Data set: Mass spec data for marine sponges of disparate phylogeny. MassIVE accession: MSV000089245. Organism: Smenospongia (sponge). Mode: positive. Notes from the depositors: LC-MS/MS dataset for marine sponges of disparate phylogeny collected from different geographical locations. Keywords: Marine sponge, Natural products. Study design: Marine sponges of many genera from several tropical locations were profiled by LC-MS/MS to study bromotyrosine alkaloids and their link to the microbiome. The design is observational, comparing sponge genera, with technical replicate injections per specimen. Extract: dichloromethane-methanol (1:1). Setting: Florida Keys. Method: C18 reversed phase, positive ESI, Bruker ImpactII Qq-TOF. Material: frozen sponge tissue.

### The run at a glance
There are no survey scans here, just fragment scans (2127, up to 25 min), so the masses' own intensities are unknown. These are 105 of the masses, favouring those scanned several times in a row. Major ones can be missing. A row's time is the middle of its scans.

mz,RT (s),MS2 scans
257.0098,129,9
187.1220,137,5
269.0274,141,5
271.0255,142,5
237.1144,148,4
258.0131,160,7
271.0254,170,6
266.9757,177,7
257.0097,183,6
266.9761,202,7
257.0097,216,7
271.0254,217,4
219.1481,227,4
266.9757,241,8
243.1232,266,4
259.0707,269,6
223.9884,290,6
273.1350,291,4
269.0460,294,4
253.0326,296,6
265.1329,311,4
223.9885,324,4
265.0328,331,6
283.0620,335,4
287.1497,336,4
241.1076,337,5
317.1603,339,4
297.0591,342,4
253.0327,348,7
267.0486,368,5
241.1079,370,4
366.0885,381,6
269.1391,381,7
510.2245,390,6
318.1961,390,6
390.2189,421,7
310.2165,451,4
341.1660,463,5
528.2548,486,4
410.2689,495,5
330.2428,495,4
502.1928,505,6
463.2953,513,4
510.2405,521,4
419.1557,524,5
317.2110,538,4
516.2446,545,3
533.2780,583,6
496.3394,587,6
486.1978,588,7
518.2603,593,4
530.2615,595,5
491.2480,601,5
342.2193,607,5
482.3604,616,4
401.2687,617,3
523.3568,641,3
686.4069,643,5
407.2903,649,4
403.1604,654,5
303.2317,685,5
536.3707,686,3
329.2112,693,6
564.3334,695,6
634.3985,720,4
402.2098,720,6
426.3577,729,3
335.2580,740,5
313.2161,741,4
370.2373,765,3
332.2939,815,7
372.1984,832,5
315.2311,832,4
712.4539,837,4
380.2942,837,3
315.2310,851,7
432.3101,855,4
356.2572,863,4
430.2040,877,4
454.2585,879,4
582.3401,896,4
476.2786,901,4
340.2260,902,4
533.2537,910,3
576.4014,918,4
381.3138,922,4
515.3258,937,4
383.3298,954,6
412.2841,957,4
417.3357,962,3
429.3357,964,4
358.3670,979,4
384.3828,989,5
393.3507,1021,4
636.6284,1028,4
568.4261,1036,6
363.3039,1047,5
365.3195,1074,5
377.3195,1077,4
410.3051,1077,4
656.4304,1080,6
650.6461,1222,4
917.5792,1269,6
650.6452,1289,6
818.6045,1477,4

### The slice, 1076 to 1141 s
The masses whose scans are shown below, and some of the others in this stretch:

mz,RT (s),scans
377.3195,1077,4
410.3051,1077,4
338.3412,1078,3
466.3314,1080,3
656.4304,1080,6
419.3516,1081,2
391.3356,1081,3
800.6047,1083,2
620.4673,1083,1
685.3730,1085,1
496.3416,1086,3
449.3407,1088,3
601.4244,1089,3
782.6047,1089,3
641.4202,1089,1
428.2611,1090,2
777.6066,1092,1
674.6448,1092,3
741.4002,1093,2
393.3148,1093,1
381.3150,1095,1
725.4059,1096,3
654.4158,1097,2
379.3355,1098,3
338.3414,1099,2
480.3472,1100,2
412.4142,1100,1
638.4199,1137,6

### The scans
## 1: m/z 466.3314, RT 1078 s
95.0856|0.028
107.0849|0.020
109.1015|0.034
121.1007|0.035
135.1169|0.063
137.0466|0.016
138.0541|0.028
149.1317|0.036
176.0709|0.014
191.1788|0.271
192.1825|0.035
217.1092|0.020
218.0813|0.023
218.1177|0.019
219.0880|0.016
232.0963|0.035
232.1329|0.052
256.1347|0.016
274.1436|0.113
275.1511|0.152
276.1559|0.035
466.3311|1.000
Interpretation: Candidate ion formulas, none certain: C30H44NO3+, score 0.67. If right, neutral C30H43NO3, [M+H]+. Under C30H44NO3+: fragments: 274.1436 C16H20NO3+, 256.1347 C16H18NO2+, 232.1329 C14H18NO2+, 232.0963 C13H14NO3+, 218.1177 C13H16NO2+, 218.0813 C12H12NO3+, 176.0709 C10H10NO2+, 149.1317 C11H17+, 138.0541 C7H8NO2+, 135.1169 C10H15+, 121.1007 C9H13+, 109.1015 C8H13+, 107.0849 C8H11+, 95.0856 C7H11+. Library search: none.

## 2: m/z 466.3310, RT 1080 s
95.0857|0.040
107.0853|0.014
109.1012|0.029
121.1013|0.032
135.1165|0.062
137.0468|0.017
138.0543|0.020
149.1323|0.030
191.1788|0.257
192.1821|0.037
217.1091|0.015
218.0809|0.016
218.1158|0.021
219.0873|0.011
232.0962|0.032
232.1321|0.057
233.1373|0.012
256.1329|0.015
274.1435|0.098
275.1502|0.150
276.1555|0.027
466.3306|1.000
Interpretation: Candidate ion formulas, none certain: C30H44NO3+, score 0.62. If right, neutral C30H43NO3, [M+H]+. Under C30H44NO3+: assigned product ions: 274.1435 C16H20NO3+, 256.1329 C16H18NO2+, 232.1321 C14H18NO2+, 232.0962 C13H14NO3+, 218.1158 C13H16NO2+, 218.0809 C12H12NO3+, 149.1323 C11H17+, 138.0543 C7H8NO2+, 135.1165 C10H15+, 121.1013 C9H13+, 109.1012 C8H13+, 107.0853 C8H11+, 95.0857 C7H11+. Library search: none.

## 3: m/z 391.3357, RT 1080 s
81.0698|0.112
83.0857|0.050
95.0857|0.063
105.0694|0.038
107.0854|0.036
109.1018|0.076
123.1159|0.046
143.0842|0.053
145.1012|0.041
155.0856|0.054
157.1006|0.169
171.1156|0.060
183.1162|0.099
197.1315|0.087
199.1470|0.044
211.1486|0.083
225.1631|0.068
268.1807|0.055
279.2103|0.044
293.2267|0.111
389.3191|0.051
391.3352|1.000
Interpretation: Best ion formula, uncertain: C29H43+. Confidence 0.76.
Fragment ions:
- 81.0698 = C6H9+
- 83.0857 = C6H11+
- 95.0857 = C7H11+
- 105.0694 = C8H9+
- 107.0854 = C8H11+
- 109.1018 = C8H13+
- 123.1159 = C9H15+
- 143.0842 = C11H11+
- 145.1012 = C11H13+
- 155.0856 = C12H11+
- 157.1006 = C12H13+
- 171.1156 = C13H15+
- 183.1162 = C14H15+
- 197.1315 = C15H17+ (loss of C14H26)
- 199.1470 = C15H19+ (loss of C14H24)
- 211.1486 = C16H19+ (loss of C13H24)
- 225.1631 = C17H21+ (loss of C12H22)
- 279.2103 = C21H27+ (loss of C8H16)
- 293.2267 = C22H29+ (loss of C7H14)
- 391.3352 = C29H43+ precursor

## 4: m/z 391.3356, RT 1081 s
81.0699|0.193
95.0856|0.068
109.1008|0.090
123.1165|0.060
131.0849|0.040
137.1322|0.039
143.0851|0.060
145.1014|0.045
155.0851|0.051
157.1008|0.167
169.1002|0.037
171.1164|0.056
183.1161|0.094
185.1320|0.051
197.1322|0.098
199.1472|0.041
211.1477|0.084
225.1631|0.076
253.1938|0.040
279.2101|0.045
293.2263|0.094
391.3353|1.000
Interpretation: Best ion formula, uncertain: C29H43+. Confidence 0.76.
Fragment ions:
- 81.0699 = C6H9+
- 95.0856 = C7H11+
- 109.1008 = C8H13+
- 123.1165 = C9H15+
- 131.0849 = C10H11+
- 137.1322 = C10H17+
- 143.0851 = C11H11+
- 145.1014 = C11H13+
- 155.0851 = C12H11+
- 157.1008 = C12H13+
- 169.1002 = C13H13+
- 171.1164 = C13H15+
- 183.1161 = C14H15+
- 185.1320 = C14H17+
- 197.1322 = C15H17+ (loss of C14H26)
- 199.1472 = C15H19+ (loss of C14H24)
- 211.1477 = C16H19+ (loss of C13H24)
- 225.1631 = C17H21+ (loss of C12H22)
- 253.1938 = C19H25+ (loss of C10H18)
- 279.2101 = C21H27+ (loss of C8H16)
- 293.2263 = C22H29+ (loss of C7H14)
- 391.3353 = C29H43+ precursor

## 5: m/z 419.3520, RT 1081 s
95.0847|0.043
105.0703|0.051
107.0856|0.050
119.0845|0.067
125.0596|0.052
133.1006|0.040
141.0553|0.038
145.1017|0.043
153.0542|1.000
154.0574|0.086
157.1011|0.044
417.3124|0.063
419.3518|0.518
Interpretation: C27H47O3+; most likely C27H46O3 as [M+H]+. No structure assigned. Confidence 0.89.
Chance of each structure for C27H46O3 [M+H]+:
- CCCCCCCCCCCCCCCCCCCCC1=CC(=O)C=C(OC)C1=O (in silico) 8%
- COc1c(O)cc(O)cc1CCC(C)CCCC(C)CCCC(C)CCC=C(C)C 4%
- other 88%
Fragment ions:
- 95.0847 = C7H11+
- 105.0703 = C8H9+
- 107.0856 = C8H11+
- 119.0845 = C9H11+
- 125.0596 = C7H9O2+
- 133.1006 = C10H13+
- 145.1017 = C11H13+
- 153.0542 = C8H9O3+
- 157.1011 = C12H13+
- 419.3518 = C27H47O3+ precursor

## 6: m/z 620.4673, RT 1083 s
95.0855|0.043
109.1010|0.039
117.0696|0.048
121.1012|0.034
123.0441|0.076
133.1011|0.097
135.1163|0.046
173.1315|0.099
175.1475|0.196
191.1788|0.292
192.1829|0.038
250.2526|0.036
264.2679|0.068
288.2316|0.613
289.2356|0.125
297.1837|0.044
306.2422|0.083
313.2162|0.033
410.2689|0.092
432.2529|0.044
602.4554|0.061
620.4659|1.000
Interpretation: Best ion formula, uncertain: C40H62NO4+. Confidence 0.75.
Chance of each structure for C40H61NO4 [M+H]+:
- CC1=CCCC2C1(C)CCC(C)C2(C)CCC(=CN1C(=O)CC(=CCC2(C)C(C)CCC3(C)C(C)CCCC23)C1=O)CC(=O)O (in silico) 11%
- other 89%
Fragment ions:
- 95.0855 = C7H11+
- 109.1010 = C8H13+
- 117.0696 = C9H9+
- 121.1012 = C9H13+
- 123.0441 = C7H7O2+
- 133.1011 = C10H13+
- 135.1163 = C10H15+
- 173.1315 = C13H17+
- 175.1475 = C13H19+
- 250.2526 = C17H32N+
- 264.2679 = C18H34N+
- 288.2316 = C19H30NO+
- 297.1837 = C20H25O2+
- 306.2422 = C19H32NO2+
- 313.2162 = C21H29O2+
- 410.2689 = C26H36NO3+
- 602.4554 = C40H60NO3+ (loss of H2O)
- 620.4659 = C40H62NO4+ precursor

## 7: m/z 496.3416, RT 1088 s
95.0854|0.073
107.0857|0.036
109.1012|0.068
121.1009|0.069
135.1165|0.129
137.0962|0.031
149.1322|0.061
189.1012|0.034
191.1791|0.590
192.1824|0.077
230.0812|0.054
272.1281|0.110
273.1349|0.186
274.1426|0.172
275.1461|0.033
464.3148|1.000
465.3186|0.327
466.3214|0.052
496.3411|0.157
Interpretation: C31H46NO4+; most likely C31H45NO4 as [M+H]+. No structure assigned. Confidence 0.75.
Fragment ions:
- 95.0854 = C7H11+
- 109.1012 = C8H13+
- 121.1009 = C9H13+
- 135.1165 = C10H15+
- 149.1322 = C11H17+
- 230.0812 = C13H12NO3+
- 272.1281 = C16H18NO3+
- 273.1349 = C16H19NO3+•
- 274.1426 = C16H20NO3+
- 464.3148 = C30H42NO3+ (loss of CH4O)
- 496.3411 = C31H46NO4+ precursor

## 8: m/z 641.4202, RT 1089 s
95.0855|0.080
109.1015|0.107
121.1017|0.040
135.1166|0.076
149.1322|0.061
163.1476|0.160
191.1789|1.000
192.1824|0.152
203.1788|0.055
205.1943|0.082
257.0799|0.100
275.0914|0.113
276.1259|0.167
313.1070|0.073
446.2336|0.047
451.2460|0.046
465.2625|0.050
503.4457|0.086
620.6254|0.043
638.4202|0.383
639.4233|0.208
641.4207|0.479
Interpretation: Fragments with one fitting formula: 163.1476 C12H19+, 149.1322 C11H17+, 135.1166 C10H15+, 109.1015 C8H13+, 95.0855 C7H11+. Formula: undetermined. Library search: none.

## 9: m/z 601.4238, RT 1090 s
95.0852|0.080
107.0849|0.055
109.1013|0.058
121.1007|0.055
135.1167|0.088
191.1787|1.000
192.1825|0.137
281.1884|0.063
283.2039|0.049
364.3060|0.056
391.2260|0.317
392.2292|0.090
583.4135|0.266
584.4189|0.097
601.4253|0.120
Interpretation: The ion is C40H57O4+. Confidence 0.99.
Fragment ions:
- 95.0852 = C7H11+
- 107.0849 = C8H11+
- 109.1013 = C8H13+
- 121.1007 = C9H13+
- 135.1167 = C10H15+
- 281.1884 = C20H25O+
- 283.2039 = C20H27O+
- 391.2260 = C26H31O3+
- 583.4135 = C40H55O3+ (loss of H2O)
- 601.4253 = C40H57O4+ precursor

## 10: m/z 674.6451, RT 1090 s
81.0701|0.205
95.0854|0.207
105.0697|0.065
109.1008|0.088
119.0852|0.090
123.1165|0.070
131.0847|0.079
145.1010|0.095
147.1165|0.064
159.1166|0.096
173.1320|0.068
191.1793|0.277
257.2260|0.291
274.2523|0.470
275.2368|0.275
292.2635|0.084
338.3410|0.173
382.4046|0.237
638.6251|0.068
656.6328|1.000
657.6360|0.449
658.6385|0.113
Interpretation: Likely the lipid Cer 44:3;O2 (C44H83NO3, [M+H]+). Confidence 0.89.
Fragment ions:
- 81.0701 = C6H9+
- 95.0854 = C7H11+
- 105.0697 = C8H9+
- 109.1008 = C8H13+
- 119.0852 = C9H11+
- 123.1165 = C9H15+
- 131.0847 = C10H11+
- 145.1010 = C11H13+
- 147.1165 = C11H15+
- 159.1166 = C12H15+
- 173.1320 = C13H17+
- 257.2260 = C19H29+
- 274.2523 = C19H32N+
- 275.2368 = C19H31O+
- 292.2635 = C19H34NO+
- 338.3410 = C22H44NO+
- 382.4046 = C25H52NO+
- 638.6251 = C44H80NO+ (loss of 2 H2O)
- 656.6328 = C44H82NO2+ (loss of H2O)

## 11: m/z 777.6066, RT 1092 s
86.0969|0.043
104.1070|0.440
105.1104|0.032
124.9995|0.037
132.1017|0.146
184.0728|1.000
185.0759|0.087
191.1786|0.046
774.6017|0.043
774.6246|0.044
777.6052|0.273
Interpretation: Best ion formula, uncertain: C42H86N2O8P+. This ion alone may not settle the call. Confidence 0.52.
Fragment ions:
- 86.0969 = C5H12N+
- 104.1070 = C5H14NO+
- 132.1017 = C6H14NO2+
- 184.0728 = C5H15NO4P+

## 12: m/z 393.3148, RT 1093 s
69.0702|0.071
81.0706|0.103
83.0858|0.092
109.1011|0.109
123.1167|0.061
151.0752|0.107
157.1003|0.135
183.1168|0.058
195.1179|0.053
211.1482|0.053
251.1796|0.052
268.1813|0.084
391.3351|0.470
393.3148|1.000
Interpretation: Fragments with one fitting formula: 123.1167 C9H15+, 109.1011 C8H13+, 83.0858 C6H11+, 81.0706 C6H9+, 69.0702 C5H9+. Formula: undetermined. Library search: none.

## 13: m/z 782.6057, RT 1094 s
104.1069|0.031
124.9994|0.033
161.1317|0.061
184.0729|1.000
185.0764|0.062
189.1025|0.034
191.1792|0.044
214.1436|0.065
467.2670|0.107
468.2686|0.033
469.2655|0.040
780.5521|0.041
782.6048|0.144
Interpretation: The ion is C45H85NO7P+. Confidence 0.96.
Fragment ions:
- 161.1317 = C12H17+
- 184.0729 = C5H15NO4P+
- 214.1436 = C11H20NO3+
- 782.6048 = C45H85NO7P+ precursor

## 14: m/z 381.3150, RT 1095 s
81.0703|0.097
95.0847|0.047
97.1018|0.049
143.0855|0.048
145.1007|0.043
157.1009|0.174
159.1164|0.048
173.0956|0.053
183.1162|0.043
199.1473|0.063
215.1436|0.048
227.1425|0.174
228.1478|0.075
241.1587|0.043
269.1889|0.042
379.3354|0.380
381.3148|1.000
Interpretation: Fragments with one fitting formula: 159.1164 C12H15+, 157.1009 C12H13+, 145.1007 C11H13+, 143.0855 C11H11+, 97.1018 C7H13+, 81.0703 C6H9+. Formula: undetermined. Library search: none.

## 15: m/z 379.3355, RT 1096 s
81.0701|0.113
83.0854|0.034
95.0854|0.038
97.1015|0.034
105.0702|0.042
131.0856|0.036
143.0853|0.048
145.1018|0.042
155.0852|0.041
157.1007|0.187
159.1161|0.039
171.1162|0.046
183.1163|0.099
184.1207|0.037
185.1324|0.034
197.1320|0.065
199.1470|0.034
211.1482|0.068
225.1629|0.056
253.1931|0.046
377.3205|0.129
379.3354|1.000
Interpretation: The ion is C28H43+. Confidence 0.92.
Fragment ions:
- 81.0701 = C6H9+
- 83.0854 = C6H11+
- 95.0854 = C7H11+
- 97.1015 = C7H13+
- 105.0702 = C8H9+
- 131.0856 = C10H11+
- 143.0853 = C11H11+
- 145.1018 = C11H13+
- 155.0852 = C12H11+
- 157.1007 = C12H13+
- 159.1161 = C12H15+
- 171.1162 = C13H15+
- 183.1163 = C14H15+ (loss of C14H28)
- 185.1324 = C14H17+ (loss of C14H26)
- 197.1320 = C15H17+ (loss of C13H26)
- 199.1470 = C15H19+ (loss of C13H24)
- 211.1482 = C16H19+ (loss of C12H24)
- 225.1629 = C17H21+ (loss of C11H22)
- 253.1931 = C19H25+ (loss of C9H18)
- 379.3354 = C28H43+ precursor

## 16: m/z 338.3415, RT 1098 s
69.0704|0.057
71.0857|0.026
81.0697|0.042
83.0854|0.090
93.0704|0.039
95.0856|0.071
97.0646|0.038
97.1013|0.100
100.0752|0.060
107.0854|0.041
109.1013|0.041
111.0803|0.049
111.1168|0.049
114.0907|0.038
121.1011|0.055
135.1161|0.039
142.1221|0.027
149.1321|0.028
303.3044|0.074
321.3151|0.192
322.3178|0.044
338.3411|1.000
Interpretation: C22H44NO+; most likely C22H43NO as [M+H]+. No structure assigned. Confidence 0.97. Likely class: Fatty Acyls.
Fragment ions:
- 69.0704 = C5H9+
- 71.0857 = C5H11+
- 81.0697 = C6H9+
- 83.0854 = C6H11+
- 93.0704 = C7H9+
- 95.0856 = C7H11+
- 97.0646 = C6H9O+
- 97.1013 = C7H13+
- 100.0752 = C5H10NO+
- 107.0854 = C8H11+
- 109.1013 = C8H13+
- 111.0803 = C7H11O+
- 111.1168 = C8H15+
- 114.0907 = C6H12NO+
- 121.1011 = C9H13+
- 135.1161 = C10H15+
- 142.1221 = C8H16NO+ (loss of C14H28)
- 149.1321 = C11H17+
- 303.3044 = C22H39+ (loss of H2O + NH3)
- 321.3151 = C22H41O+ (loss of NH3)
- 338.3411 = C22H44NO+ precursor

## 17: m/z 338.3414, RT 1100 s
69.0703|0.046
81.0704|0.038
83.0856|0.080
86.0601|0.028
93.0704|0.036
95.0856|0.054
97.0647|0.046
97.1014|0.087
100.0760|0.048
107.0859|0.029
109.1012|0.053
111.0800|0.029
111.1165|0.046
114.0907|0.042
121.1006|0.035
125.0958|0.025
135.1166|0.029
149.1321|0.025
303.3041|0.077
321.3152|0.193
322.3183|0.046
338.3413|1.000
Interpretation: Lipid FA 22:1 amide (C22H43NO, [M+H]+); chains and positions are not fixed. Confidence 0.94.
Fragment ions:
- 69.0703 = C5H9+
- 81.0704 = C6H9+
- 83.0856 = C6H11+
- 86.0601 = C4H8NO+
- 93.0704 = C7H9+
- 95.0856 = C7H11+
- 97.0647 = C6H9O+
- 97.1014 = C7H13+
- 100.0760 = C5H10NO+
- 107.0859 = C8H11+
- 109.1012 = C8H13+
- 111.0800 = C7H11O+
- 111.1165 = C8H15+
- 114.0907 = C6H12NO+
- 121.1006 = C9H13+
- 125.0958 = C8H13O+
- 135.1166 = C10H15+
- 149.1321 = C11H17+
- 303.3041 = C22H39+ (loss of H2O + NH3)
- 321.3152 = C22H41O+ (loss of NH3)
- 338.3413 = C22H44NO+ precursor

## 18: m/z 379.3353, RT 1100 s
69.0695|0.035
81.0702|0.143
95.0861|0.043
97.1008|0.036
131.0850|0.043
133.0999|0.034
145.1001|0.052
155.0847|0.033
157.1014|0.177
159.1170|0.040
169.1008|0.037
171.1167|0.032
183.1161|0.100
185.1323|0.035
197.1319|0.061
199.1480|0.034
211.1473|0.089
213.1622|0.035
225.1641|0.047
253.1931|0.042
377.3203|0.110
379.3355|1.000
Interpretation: The ion is C28H43+. Confidence 0.92.
Fragment ions:
- 69.0695 = C5H9+
- 81.0702 = C6H9+
- 95.0861 = C7H11+
- 97.1008 = C7H13+
- 131.0850 = C10H11+
- 133.0999 = C10H13+
- 145.1001 = C11H13+
- 155.0847 = C12H11+
- 157.1014 = C12H13+
- 159.1170 = C12H15+
- 169.1008 = C13H13+
- 171.1167 = C13H15+
- 183.1161 = C14H15+ (loss of C14H28)
- 185.1323 = C14H17+ (loss of C14H26)
- 197.1319 = C15H17+ (loss of C13H26)
- 199.1480 = C15H19+ (loss of C13H24)
- 211.1473 = C16H19+ (loss of C12H24)
- 213.1622 = C16H21+ (loss of C12H22)
- 225.1641 = C17H21+ (loss of C11H22)
- 253.1931 = C19H25+ (loss of C9H18)
- 379.3355 = C28H43+ precursor

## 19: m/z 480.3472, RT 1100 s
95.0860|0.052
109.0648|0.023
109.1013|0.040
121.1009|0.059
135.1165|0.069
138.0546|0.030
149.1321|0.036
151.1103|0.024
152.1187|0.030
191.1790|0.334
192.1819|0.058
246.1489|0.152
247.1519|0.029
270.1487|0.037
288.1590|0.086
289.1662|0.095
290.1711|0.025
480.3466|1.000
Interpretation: Best ion formula, uncertain: C31H46NO3+. Confidence 0.67.
Fragment ions:
- 95.0860 = C7H11+
- 109.0648 = C7H9O+
- 109.1013 = C8H13+
- 121.1009 = C9H13+
- 135.1165 = C10H15+
- 138.0546 = C7H8NO2+
- 149.1321 = C11H17+
- 246.1489 = C15H20NO2+
- 270.1487 = C17H20NO2+
- 288.1590 = C17H22NO3+ (loss of C14H24)
- 289.1662 = C17H23NO3+•
- 480.3466 = C31H46NO3+ precursor

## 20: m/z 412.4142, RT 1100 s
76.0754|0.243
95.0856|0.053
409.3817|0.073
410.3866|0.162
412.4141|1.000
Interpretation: Best ion formula, uncertain: C26H54NO2+. Confidence 0.83.
Chance of each structure for C26H53NO2 [M+H]+:
- N-(3-hydroxypropyl)tricosanamide, CCCCCCCCCCCCCCCCCCCCCCC(=O)NCCCO 37%
- N-(2-hydroxypropyl)tricosanamide, CCCCCCCCCCCCCCCCCCCCCCC(=O)NCC(C)O 13%
- other 50%
Fragment ions:
- 76.0754 = C3H10NO+
- 95.0856 = C7H11+
- 412.4141 = C26H54NO2+ precursor

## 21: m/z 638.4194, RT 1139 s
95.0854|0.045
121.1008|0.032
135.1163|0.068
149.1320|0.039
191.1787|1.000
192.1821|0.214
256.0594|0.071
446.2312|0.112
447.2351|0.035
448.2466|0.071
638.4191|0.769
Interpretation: C42H56NO4+; most likely C42H55NO4 as [M+H]+. No structure assigned. Confidence 0.77. Likely class: Prenol lipids.
Fragment ions:
- 95.0854 = C7H11+
- 135.1163 = C10H15+
- 256.0594 = C14H10NO4+
- 446.2312 = C28H32NO4+ (loss of C14H24)
- 448.2466 = C28H34NO4+ (loss of C14H22)
- 638.4191 = C42H56NO4+ precursor

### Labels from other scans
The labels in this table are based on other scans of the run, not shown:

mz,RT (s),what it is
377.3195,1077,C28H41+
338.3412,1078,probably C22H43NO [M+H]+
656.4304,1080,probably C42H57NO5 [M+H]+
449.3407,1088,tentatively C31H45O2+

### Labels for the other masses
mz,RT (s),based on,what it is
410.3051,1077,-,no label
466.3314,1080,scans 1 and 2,no label
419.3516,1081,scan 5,probably C27H46O3 [M+H]+
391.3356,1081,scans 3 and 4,tentatively C29H43+
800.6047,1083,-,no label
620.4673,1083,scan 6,tentatively C40H62NO4+
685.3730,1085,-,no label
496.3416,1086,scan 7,probably C31H45NO4 [M+H]+
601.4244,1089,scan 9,C40H57O4+
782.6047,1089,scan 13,C45H85NO7P+
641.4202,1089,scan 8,no label
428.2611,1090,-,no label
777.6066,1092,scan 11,tentatively C42H86N2O8P+
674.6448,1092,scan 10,"likely Cer 44:3;O2, C44H83NO3 [M+H]+"
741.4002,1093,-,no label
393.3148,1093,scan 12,no label
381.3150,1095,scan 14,no label
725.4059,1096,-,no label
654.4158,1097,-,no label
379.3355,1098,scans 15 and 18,C28H43+
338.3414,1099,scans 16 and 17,"FA 22:1 amide, C22H43NO [M+H]+, usually a lab contaminant"
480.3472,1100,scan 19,tentatively C31H46NO3+
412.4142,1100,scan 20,tentatively C26H54NO2+
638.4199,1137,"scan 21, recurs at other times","probably C42H55NO4 [M+H]+ (perhaps background, or a peak's tail)"